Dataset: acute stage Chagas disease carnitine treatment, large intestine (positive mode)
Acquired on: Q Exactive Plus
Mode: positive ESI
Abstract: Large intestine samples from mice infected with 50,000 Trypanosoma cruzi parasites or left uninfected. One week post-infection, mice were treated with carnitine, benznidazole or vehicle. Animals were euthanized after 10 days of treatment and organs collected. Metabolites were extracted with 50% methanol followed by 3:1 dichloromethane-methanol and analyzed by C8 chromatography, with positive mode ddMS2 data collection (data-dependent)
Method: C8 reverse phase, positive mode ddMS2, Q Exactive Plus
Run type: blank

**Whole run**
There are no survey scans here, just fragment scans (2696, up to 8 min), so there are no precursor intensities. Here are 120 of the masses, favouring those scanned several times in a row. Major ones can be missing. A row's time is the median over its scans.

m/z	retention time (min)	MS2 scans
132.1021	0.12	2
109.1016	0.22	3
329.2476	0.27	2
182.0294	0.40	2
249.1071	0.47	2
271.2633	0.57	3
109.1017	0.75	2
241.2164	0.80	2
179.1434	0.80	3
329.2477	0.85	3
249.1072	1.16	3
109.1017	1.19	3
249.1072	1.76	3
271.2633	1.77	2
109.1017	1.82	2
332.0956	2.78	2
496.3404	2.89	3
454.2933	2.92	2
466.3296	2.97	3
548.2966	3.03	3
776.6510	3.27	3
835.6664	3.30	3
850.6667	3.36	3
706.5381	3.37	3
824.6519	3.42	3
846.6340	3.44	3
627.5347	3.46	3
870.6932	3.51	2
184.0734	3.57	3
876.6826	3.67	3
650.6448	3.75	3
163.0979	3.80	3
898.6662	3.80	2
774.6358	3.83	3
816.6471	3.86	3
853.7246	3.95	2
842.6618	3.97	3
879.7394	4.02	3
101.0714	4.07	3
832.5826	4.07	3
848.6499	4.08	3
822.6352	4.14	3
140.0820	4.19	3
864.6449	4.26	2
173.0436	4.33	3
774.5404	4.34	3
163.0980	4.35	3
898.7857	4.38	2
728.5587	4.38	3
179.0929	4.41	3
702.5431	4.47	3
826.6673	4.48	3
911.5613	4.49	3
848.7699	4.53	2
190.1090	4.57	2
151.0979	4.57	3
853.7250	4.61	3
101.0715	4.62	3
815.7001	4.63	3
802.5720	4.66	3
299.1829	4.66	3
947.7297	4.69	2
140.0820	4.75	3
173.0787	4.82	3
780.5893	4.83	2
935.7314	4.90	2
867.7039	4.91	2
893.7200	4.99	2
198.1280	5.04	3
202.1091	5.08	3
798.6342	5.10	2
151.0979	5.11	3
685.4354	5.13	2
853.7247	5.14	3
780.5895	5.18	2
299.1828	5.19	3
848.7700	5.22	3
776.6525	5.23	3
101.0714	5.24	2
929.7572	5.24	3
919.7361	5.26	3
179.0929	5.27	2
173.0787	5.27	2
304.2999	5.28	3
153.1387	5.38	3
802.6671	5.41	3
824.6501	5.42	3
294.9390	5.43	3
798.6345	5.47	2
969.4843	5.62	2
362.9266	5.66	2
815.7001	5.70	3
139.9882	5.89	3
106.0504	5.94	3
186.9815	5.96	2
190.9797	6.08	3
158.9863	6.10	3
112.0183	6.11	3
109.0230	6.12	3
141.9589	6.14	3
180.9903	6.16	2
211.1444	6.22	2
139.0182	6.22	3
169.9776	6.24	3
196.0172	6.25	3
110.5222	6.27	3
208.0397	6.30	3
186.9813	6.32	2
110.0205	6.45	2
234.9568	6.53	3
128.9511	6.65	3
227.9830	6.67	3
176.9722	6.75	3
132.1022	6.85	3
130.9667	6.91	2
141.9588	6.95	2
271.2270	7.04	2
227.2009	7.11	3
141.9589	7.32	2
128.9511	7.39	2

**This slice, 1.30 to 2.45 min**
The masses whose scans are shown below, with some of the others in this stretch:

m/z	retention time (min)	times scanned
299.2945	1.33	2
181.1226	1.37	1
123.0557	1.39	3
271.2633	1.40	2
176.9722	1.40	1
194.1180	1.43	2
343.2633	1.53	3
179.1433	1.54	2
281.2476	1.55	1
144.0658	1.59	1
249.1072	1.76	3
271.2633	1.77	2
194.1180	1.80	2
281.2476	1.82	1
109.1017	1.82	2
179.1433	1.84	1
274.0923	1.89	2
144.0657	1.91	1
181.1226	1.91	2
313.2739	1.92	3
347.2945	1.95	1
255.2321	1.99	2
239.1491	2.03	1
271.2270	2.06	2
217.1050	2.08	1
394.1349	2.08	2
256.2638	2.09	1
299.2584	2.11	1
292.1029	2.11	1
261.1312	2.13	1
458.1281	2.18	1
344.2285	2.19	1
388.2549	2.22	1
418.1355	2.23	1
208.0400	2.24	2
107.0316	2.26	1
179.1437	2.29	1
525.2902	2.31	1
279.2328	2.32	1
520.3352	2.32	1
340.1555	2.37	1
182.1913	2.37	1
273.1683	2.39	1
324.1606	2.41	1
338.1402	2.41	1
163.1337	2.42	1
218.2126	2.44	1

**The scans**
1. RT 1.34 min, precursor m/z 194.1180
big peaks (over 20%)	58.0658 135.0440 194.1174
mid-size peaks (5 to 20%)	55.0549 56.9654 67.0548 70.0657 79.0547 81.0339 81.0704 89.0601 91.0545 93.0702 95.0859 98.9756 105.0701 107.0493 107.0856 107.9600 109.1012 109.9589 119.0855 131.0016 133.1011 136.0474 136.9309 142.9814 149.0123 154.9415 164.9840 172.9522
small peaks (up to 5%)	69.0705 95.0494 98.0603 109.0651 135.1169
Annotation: Ion formula C11H16NO2+; adduct and structure open.
Peaks:
194.1174 = C11H16NO2+ precursor
135.1169 = C10H15+ (loss of CHNO2)
135.0440 = C8H7O2+ (loss of C3H9N)
133.1011 = C10H13+ (loss of CH3NO2)
119.0855 = C9H11+ (loss of C2H5NO2)
109.1012 = C8H13+ (loss of C3H3NO2)
109.0651 = C7H9O+ (loss of C4H7NO)
107.0856 = C8H11+ (loss of C3H5NO2)
107.0493 = C7H7O+ (loss of C4H9NO)
105.0701 = C8H9+ (loss of C3H7NO2)
98.0603 = C5H8NO+ (loss of C6H8O)
95.0859 = C7H11+ (loss of C4H5NO2)
95.0494 = C6H7O+ (loss of C5H9NO)
93.0702 = C7H9+
91.0545 = C7H7+
81.0704 = C6H9+
81.0339 = C5H5O+
79.0547 = C6H7+
70.0657 = C4H8N+
69.0705 = C5H9+
67.0548 = C5H7+
58.0658 = C3H8N+
55.0549 = C4H7+
Structure candidates for C11H16NO2 [M]+, most likely first:
(4-carboxyphenyl)methyl-trimethylazanium, C[N+](C)(C)Cc1ccc(C(=O)O)cc1, p=0.13
none of these, p=0.87

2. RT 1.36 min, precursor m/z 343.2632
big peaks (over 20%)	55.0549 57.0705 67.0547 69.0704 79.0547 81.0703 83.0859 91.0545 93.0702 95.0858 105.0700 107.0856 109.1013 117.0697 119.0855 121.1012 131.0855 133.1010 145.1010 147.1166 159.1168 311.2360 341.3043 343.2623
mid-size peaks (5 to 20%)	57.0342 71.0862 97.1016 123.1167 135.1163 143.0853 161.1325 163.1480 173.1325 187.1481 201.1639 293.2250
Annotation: Ion formula C23H35O2+; adduct and structure open.
Peaks:
343.2623 = C23H35O2+ precursor
201.1639 = C15H21+
187.1481 = C14H19+
173.1325 = C13H17+
163.1480 = C12H19+
161.1325 = C12H17+
159.1168 = C12H15+
147.1166 = C11H15+
145.1010 = C11H13+
143.0853 = C11H11+
135.1163 = C10H15+
133.1010 = C10H13+
131.0855 = C10H11+
123.1167 = C9H15+
119.0855 = C9H11+
117.0697 = C9H9+
109.1013 = C8H13+
107.0856 = C8H11+
105.0700 = C8H9+
97.1016 = C7H13+
95.0858 = C7H11+
93.0702 = C7H9+
91.0545 = C7H7+
83.0859 = C6H11+
81.0703 = C6H9+
79.0547 = C6H7+
71.0862 = C5H11+
69.0704 = C5H9+
67.0547 = C5H7+
57.0705 = C4H9+
57.0342 = C3H5O+
55.0549 = C4H7+

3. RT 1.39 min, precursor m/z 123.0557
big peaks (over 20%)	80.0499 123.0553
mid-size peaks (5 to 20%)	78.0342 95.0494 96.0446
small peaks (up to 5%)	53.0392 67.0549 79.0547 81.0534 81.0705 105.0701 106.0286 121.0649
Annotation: [M+H]+, C6H6N2O, NC(=O)c1cccnc1, Nicotinamide [level 2] The spectrum does not separate it from Isonicotinamide (NC(=O)c1ccncc1).
Peaks:
123.0553 = C6H7N2O+ precursor
106.0286 = C6H4NO+ (loss of NH3)
96.0446 = C5H6NO+ (loss of HCN)
80.0499 = C5H6N+ (loss of HNCO)
78.0342 = C5H4N+ (loss of CH3NO)
53.0392 = C4H5+ (loss of C2H2N2O)

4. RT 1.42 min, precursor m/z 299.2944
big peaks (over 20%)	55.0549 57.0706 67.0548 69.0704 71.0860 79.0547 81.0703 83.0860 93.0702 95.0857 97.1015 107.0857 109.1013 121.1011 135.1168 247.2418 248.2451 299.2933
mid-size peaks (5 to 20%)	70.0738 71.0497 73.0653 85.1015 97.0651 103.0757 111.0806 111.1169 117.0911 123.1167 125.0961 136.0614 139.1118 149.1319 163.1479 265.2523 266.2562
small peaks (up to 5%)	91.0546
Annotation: Ion C19H39O2+, likely [M+H]+ of C19H38O2; structure open.
Peaks:
299.2933 = C19H39O2+ precursor
265.2523 = C18H33O+
247.2418 = C18H31+
163.1479 = C12H19+
149.1319 = C11H17+
139.1118 = C9H15O+
135.1168 = C10H15+
125.0961 = C8H13O+
123.1167 = C9H15+
117.0911 = C6H13O2+
111.1169 = C8H15+
111.0806 = C7H11O+
109.1013 = C8H13+
107.0857 = C8H11+
103.0757 = C5H11O2+
97.1015 = C7H13+
97.0651 = C6H9O+
95.0857 = C7H11+
93.0702 = C7H9+
85.1015 = C6H13+
83.0860 = C6H11+
81.0703 = C6H9+
79.0547 = C6H7+
73.0653 = C4H9O+
71.0860 = C5H11+
71.0497 = C4H7O+
69.0704 = C5H9+
67.0548 = C5H7+
57.0706 = C4H9+
55.0549 = C4H7+

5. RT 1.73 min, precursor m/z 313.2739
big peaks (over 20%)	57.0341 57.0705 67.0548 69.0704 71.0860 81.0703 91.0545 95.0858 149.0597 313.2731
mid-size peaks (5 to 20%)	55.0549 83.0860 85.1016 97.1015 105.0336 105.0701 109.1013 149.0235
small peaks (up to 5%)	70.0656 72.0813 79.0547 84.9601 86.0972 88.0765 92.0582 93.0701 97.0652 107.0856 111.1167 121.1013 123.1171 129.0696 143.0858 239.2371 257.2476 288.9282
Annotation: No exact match. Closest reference: MG 12:0 ([M+H-H2O]+ 257.2111), shifted by +56.0626 (+C4H8). (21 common, 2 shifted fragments) Ion formula C19H37O3+. Reads as C4H8 more (longer chain). The formula is firmer than the structure.
Peaks:
313.2731 = C19H37O3+ precursor
257.2476 = C16H33O2+ (loss of C3H4O)
239.2371 = C16H31O+ (loss of C3H6O2)
123.1171 = C9H15+
111.1167 = C8H15+
109.1013 = C8H13+
107.0856 = C8H11+
105.0701 = C8H9+
97.1015 = C7H13+
97.0652 = C6H9O+
95.0858 = C7H11+
93.0701 = C7H9+
91.0545 = C7H7+
85.1016 = C6H13+
83.0860 = C6H11+
81.0703 = C6H9+
79.0547 = C6H7+
71.0860 = C5H11+
69.0704 = C5H9+
67.0548 = C5H7+
57.0705 = C4H9+
57.0341 = C3H5O+
55.0549 = C4H7+

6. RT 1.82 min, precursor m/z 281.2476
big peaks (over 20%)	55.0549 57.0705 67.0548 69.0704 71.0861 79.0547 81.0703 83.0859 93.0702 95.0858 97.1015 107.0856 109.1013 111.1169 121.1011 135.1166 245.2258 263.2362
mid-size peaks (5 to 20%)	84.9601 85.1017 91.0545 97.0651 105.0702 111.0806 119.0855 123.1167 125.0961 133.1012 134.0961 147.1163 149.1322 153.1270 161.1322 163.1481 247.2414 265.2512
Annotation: Ion formula C18H33O2+; adduct and structure open. Likely class: Fatty Acyls.
Peaks:
163.1481 = C12H19+
153.1270 = C10H17O+
149.1322 = C11H17+
147.1163 = C11H15+
135.1166 = C10H15+
133.1012 = C10H13+
125.0961 = C8H13O+
123.1167 = C9H15+
119.0855 = C9H11+
111.1169 = C8H15+
111.0806 = C7H11O+
109.1013 = C8H13+
107.0856 = C8H11+
105.0702 = C8H9+
97.1015 = C7H13+
97.0651 = C6H9O+
95.0858 = C7H11+
93.0702 = C7H9+
91.0545 = C7H7+
85.1017 = C6H13+
83.0859 = C6H11+
81.0703 = C6H9+
79.0547 = C6H7+
71.0861 = C5H11+
69.0704 = C5H9+
67.0548 = C5H7+
57.0705 = C4H9+
55.0549 = C4H7+

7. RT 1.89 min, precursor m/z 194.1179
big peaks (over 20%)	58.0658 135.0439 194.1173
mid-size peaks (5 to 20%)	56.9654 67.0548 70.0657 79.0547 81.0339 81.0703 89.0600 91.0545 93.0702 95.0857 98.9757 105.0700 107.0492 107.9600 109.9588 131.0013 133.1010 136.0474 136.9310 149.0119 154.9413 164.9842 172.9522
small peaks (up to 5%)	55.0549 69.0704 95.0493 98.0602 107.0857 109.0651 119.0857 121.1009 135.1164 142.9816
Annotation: Ion formula C11H16NO2+; adduct and structure open.
Peaks:
194.1173 = C11H16NO2+ precursor
135.1164 = C10H15+ (loss of CHNO2)
135.0439 = C8H7O2+ (loss of C3H9N)
133.1010 = C10H13+ (loss of CH3NO2)
119.0857 = C9H11+ (loss of C2H5NO2)
109.0651 = C7H9O+ (loss of C4H7NO)
107.0857 = C8H11+ (loss of C3H5NO2)
107.0492 = C7H7O+ (loss of C4H9NO)
105.0700 = C8H9+ (loss of C3H7NO2)
98.0602 = C5H8NO+ (loss of C6H8O)
95.0857 = C7H11+ (loss of C4H5NO2)
95.0493 = C6H7O+ (loss of C5H9NO)
93.0702 = C7H9+
91.0545 = C7H7+
81.0703 = C6H9+
81.0339 = C5H5O+
79.0547 = C6H7+
70.0657 = C4H8N+
69.0704 = C5H9+
67.0548 = C5H7+
58.0658 = C3H8N+
55.0549 = C4H7+
Structure candidates for C11H16NO2 [M]+, most likely first:
(4-carboxyphenyl)methyl-trimethylazanium, C[N+](C)(C)Cc1ccc(C(=O)O)cc1, p=0.13
none of these, p=0.87

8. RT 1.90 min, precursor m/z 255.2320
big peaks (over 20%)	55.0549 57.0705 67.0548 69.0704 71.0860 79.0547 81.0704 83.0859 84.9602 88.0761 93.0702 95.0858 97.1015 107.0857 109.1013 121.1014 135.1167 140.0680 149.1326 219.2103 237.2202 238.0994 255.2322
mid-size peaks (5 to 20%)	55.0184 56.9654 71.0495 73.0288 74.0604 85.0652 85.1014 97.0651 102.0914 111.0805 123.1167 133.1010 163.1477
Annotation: Ion formula C16H31O2+; adduct and structure open. Likely class: Fatty Acyls.
Peaks:
255.2322 = C16H31O2+ precursor
219.2103 = C16H27+ (loss of 2 H2O)
135.1167 = C10H15+
133.1010 = C10H13+
123.1167 = C9H15+
111.0805 = C7H11O+
109.1013 = C8H13+
107.0857 = C8H11+
97.1015 = C7H13+
97.0651 = C6H9O+
95.0858 = C7H11+
93.0702 = C7H9+
85.1014 = C6H13+
85.0652 = C5H9O+
83.0859 = C6H11+
81.0704 = C6H9+
79.0547 = C6H7+
73.0288 = C3H5O2+
71.0860 = C5H11+
71.0495 = C4H7O+
69.0704 = C5H9+
67.0548 = C5H7+
57.0705 = C4H9+
55.0549 = C4H7+
55.0184 = C3H3O+

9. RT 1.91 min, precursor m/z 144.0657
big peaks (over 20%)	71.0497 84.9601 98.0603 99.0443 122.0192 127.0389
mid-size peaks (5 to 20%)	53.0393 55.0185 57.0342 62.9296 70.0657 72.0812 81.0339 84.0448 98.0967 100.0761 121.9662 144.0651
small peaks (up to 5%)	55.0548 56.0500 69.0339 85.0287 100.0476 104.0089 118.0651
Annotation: Ion formula C6H10NO3+; adduct and structure open.
Peaks:
144.0651 = C6H10NO3+ precursor
127.0389 = C6H7O3+ (loss of NH3)
99.0443 = C5H7O2+ (loss of CH3NO)
85.0287 = C4H5O2+ (loss of C2H5NO)
81.0339 = C5H5O+ (loss of CH5NO2)
71.0497 = C4H7O+ (loss of C2H3NO2)
57.0342 = C3H5O+ (loss of C3H5NO2)
55.0185 = C3H3O+ (loss of C3H7NO2)
53.0393 = C4H5+ (loss of C2H5NO3)

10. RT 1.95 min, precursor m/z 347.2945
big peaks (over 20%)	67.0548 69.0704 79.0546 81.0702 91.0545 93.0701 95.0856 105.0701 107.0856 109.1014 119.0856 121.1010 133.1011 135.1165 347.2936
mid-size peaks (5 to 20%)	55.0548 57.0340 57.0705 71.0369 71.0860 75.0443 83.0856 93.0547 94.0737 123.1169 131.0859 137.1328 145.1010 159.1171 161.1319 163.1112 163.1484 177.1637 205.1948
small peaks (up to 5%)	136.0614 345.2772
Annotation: Ion formula C23H39O2+; adduct and structure open.
Peaks:
347.2936 = C23H39O2+ precursor
205.1948 = C15H25+
177.1637 = C13H21+
163.1484 = C12H19+
163.1112 = C11H15O+
161.1319 = C12H17+
159.1171 = C12H15+
145.1010 = C11H13+
137.1328 = C10H17+
135.1165 = C10H15+
133.1011 = C10H13+
131.0859 = C10H11+
123.1169 = C9H15+
119.0856 = C9H11+
109.1014 = C8H13+
107.0856 = C8H11+
105.0701 = C8H9+
95.0856 = C7H11+
93.0701 = C7H9+
91.0545 = C7H7+
83.0856 = C6H11+
81.0702 = C6H9+
79.0546 = C6H7+
75.0443 = C3H7O2+
71.0860 = C5H11+
69.0704 = C5H9+
67.0548 = C5H7+
57.0705 = C4H9+
57.0340 = C3H5O+
55.0548 = C4H7+

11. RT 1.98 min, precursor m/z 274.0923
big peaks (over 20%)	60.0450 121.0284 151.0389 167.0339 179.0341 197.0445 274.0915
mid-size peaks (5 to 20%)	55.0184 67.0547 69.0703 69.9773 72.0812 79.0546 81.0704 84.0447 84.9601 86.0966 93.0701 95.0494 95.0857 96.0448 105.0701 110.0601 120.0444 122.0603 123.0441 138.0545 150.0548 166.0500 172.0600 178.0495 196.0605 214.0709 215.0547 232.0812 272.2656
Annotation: Ion formula C11H16NO7+; adduct and structure open.
Peaks:
274.0915 = C11H16NO7+ precursor
232.0812 = C9H14NO6+ (loss of C2H2O)
215.0547 = C9H11O6+ (loss of C2H5NO)
214.0709 = C9H12NO5+ (loss of C2H4O2)
197.0445 = C9H9O5+ (loss of C2H7NO2)
196.0605 = C9H10NO4+ (loss of C2H6O3)
179.0341 = C9H7O4+
178.0495 = C9H8NO3+
172.0600 = C7H10NO4+
167.0339 = C8H7O4+
166.0500 = C8H8NO3+
151.0389 = C8H7O3+
150.0548 = C8H8NO2+
138.0545 = C7H8NO2+
123.0441 = C7H7O2+
122.0603 = C7H8NO+
121.0284 = C7H5O2+
120.0444 = C7H6NO+
110.0601 = C6H8NO+
105.0701 = C8H9+
96.0448 = C5H6NO+
95.0857 = C7H11+
95.0494 = C6H7O+
93.0701 = C7H9+
86.0966 = C5H12N+
84.0447 = C4H6NO+
81.0704 = C6H9+
79.0546 = C6H7+
72.0812 = C4H10N+
69.0703 = C5H9+
67.0547 = C5H7+
60.0450 = C2H6NO+
55.0184 = C3H3O+

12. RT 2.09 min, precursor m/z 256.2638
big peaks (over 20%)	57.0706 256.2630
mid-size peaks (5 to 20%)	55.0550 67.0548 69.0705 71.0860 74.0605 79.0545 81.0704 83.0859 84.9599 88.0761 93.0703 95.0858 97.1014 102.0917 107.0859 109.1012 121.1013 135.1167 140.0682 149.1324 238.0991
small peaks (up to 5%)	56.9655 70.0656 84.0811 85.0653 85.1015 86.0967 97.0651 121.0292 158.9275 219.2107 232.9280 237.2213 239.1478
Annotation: Ion formula C16H34NO+; adduct and structure open.
Peaks:
256.2630 = C16H34NO+ precursor
135.1167 = C10H15+
109.1012 = C8H13+
107.0859 = C8H11+
97.1014 = C7H13+
97.0651 = C6H9O+
95.0858 = C7H11+
93.0703 = C7H9+
85.1015 = C6H13+
85.0653 = C5H9O+
83.0859 = C6H11+
81.0704 = C6H9+
79.0545 = C6H7+
71.0860 = C5H11+
69.0705 = C5H9+
67.0548 = C5H7+
57.0706 = C4H9+
55.0550 = C4H7+

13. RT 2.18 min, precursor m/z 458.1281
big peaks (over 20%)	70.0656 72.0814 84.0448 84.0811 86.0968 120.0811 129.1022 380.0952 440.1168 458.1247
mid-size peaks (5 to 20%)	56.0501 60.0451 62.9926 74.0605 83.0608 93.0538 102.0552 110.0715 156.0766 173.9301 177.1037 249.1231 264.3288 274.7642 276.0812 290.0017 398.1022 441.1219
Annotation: Ion C17H25NNaO12+, likely [M+Na]+ of C17H25NO12; structure open. This ion alone may not settle the call.
Peaks:
458.1247 = C17H25NNaO12+ precursor
440.1168 = C17H23NNaO11+ (loss of H2O)
380.0952 = C15H19NNaO9+ (loss of C2H6O3)
120.0811 = C8H10N+
102.0552 = C4H8NO2+
86.0968 = C5H12N+
84.0811 = C5H10N+
84.0448 = C4H6NO+
74.0605 = C3H8NO+
72.0814 = C4H10N+
70.0656 = C4H8N+
60.0451 = C2H6NO+
56.0501 = C3H6N+

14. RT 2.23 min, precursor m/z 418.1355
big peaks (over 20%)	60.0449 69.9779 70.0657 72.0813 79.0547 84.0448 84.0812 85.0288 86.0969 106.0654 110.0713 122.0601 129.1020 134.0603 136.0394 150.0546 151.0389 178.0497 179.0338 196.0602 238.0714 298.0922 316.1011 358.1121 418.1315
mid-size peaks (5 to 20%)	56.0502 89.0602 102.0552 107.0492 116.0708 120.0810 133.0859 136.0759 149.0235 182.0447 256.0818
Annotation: Precursor loses C6H12O6 to 238.0714. By mass alone: 151.0389 C8H7O3+, 136.0759 C8H10NO+, 133.0859 C6H13O3+, 122.0601 C7H8NO+, 120.0810 C8H10N+, 116.0708 C5H10NO2+, 110.0713 C5H8N3+, 107.0492 C7H7O+, 106.0654 C7H8N+, 102.0552 C4H8NO2+, 89.0602 C4H9O2+, 86.0969 C5H12N+, 85.0288 C4H5O2+, 84.0812 C5H10N+, 84.0448 C4H6NO+, 79.0547 C6H7+, 72.0813 C4H10N+, 70.0657 C4H8N+, 60.0449 C2H6NO+, 56.0502 C3H6N+. Often a marker: 133.0859 (polyethylene glycol unit), 120.0810 (phenylalanine immonium), 110.0713 (histidine immonium); isomers are possible. Tentative formulas, best first: C18H20N5O7+, score 0.10. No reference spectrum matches.

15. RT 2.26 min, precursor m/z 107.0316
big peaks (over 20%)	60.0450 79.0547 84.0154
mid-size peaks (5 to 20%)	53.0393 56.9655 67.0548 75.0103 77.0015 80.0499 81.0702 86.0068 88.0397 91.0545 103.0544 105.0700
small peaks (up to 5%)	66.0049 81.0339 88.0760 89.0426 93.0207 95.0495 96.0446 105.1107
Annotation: Formula: undetermined. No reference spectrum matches.

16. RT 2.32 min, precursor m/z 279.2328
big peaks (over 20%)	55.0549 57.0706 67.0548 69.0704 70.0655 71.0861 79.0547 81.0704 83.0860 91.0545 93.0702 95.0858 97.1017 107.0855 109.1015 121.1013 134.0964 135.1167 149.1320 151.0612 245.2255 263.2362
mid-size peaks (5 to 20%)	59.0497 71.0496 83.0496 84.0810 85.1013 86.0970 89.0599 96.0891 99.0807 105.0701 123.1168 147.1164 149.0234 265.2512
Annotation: Precursor ion composition C18H31O2+; no structure assigned.
Peaks:
149.1320 = C11H17+
147.1164 = C11H15+
135.1167 = C10H15+
123.1168 = C9H15+
109.1015 = C8H13+
107.0855 = C8H11+
105.0701 = C8H9+
99.0807 = C6H11O+
97.1017 = C7H13+
95.0858 = C7H11+
93.0702 = C7H9+
91.0545 = C7H7+
85.1013 = C6H13+
83.0860 = C6H11+
83.0496 = C5H7O+
81.0704 = C6H9+
79.0547 = C6H7+
71.0861 = C5H11+
71.0496 = C4H7O+
69.0704 = C5H9+
67.0548 = C5H7+
59.0497 = C3H7O+
57.0706 = C4H9+
55.0549 = C4H7+

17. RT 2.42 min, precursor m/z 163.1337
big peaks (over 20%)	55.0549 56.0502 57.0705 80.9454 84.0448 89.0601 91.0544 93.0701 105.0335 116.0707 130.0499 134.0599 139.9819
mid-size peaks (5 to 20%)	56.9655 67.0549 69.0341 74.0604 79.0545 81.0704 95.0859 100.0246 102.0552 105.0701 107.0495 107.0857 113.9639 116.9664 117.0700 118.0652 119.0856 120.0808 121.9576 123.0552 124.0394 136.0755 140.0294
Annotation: By mass alone: 120.0808 C8H10N+, 119.0856 C9H11+, 93.0701 C7H9+, 91.0544 C7H7+, 89.0601 C4H9O2+, 57.0705 C4H9+. Often a marker: 91.0544 (benzyl or tropylium), 89.0601 (polyethylene glycol unit); isomers are possible. Formula: undetermined. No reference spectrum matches.

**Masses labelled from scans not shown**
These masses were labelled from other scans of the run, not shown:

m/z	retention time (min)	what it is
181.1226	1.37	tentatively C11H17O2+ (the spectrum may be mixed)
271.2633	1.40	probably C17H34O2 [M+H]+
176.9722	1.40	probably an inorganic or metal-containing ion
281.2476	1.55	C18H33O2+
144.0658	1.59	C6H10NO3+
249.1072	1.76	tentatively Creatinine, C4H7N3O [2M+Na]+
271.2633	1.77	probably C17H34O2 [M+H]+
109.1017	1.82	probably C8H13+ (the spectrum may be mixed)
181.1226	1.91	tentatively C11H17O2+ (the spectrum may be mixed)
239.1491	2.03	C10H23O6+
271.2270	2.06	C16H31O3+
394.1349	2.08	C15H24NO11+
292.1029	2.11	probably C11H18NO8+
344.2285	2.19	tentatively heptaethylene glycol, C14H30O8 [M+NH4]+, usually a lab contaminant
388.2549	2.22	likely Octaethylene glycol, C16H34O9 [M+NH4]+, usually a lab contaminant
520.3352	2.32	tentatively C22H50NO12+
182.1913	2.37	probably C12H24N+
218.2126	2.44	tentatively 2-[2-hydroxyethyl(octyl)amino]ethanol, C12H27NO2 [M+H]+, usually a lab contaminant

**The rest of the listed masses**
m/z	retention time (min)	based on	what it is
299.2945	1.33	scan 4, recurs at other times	probably C19H38O2 [M+H]+ (perhaps background, or a peak's tail)
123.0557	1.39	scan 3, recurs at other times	putatively Nicotinamide or an isomer, C6H6N2O [M+H]+ (perhaps background, or a peak's tail)
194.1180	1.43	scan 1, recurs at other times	C11H16NO2+ (perhaps background, or a peak's tail)
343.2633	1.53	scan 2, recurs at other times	C23H35O2+ (perhaps background, or a peak's tail)
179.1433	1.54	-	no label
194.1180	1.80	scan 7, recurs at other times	C11H16NO2+ (perhaps background, or a peak's tail)
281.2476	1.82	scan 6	C18H33O2+
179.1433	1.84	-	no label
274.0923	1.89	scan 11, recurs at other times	C11H16NO7+ (perhaps background, or a peak's tail)
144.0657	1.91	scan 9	C6H10NO3+
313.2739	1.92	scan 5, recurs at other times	C19H37O3+ (perhaps background, or a peak's tail)
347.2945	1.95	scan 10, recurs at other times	C23H39O2+ (perhaps background, or a peak's tail)
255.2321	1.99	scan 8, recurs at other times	C16H31O2+ (perhaps background, or a peak's tail)
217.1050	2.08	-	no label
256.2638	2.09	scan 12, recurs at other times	C16H34NO+ (perhaps background, or a peak's tail)
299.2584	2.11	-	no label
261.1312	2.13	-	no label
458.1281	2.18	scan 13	probably C17H25NO12 [M+Na]+
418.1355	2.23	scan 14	no label
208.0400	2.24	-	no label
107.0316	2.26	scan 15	no label
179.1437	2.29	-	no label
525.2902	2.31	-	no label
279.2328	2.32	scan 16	C18H31O2+
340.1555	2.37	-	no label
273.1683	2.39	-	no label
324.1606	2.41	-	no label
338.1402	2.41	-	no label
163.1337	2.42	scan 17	no label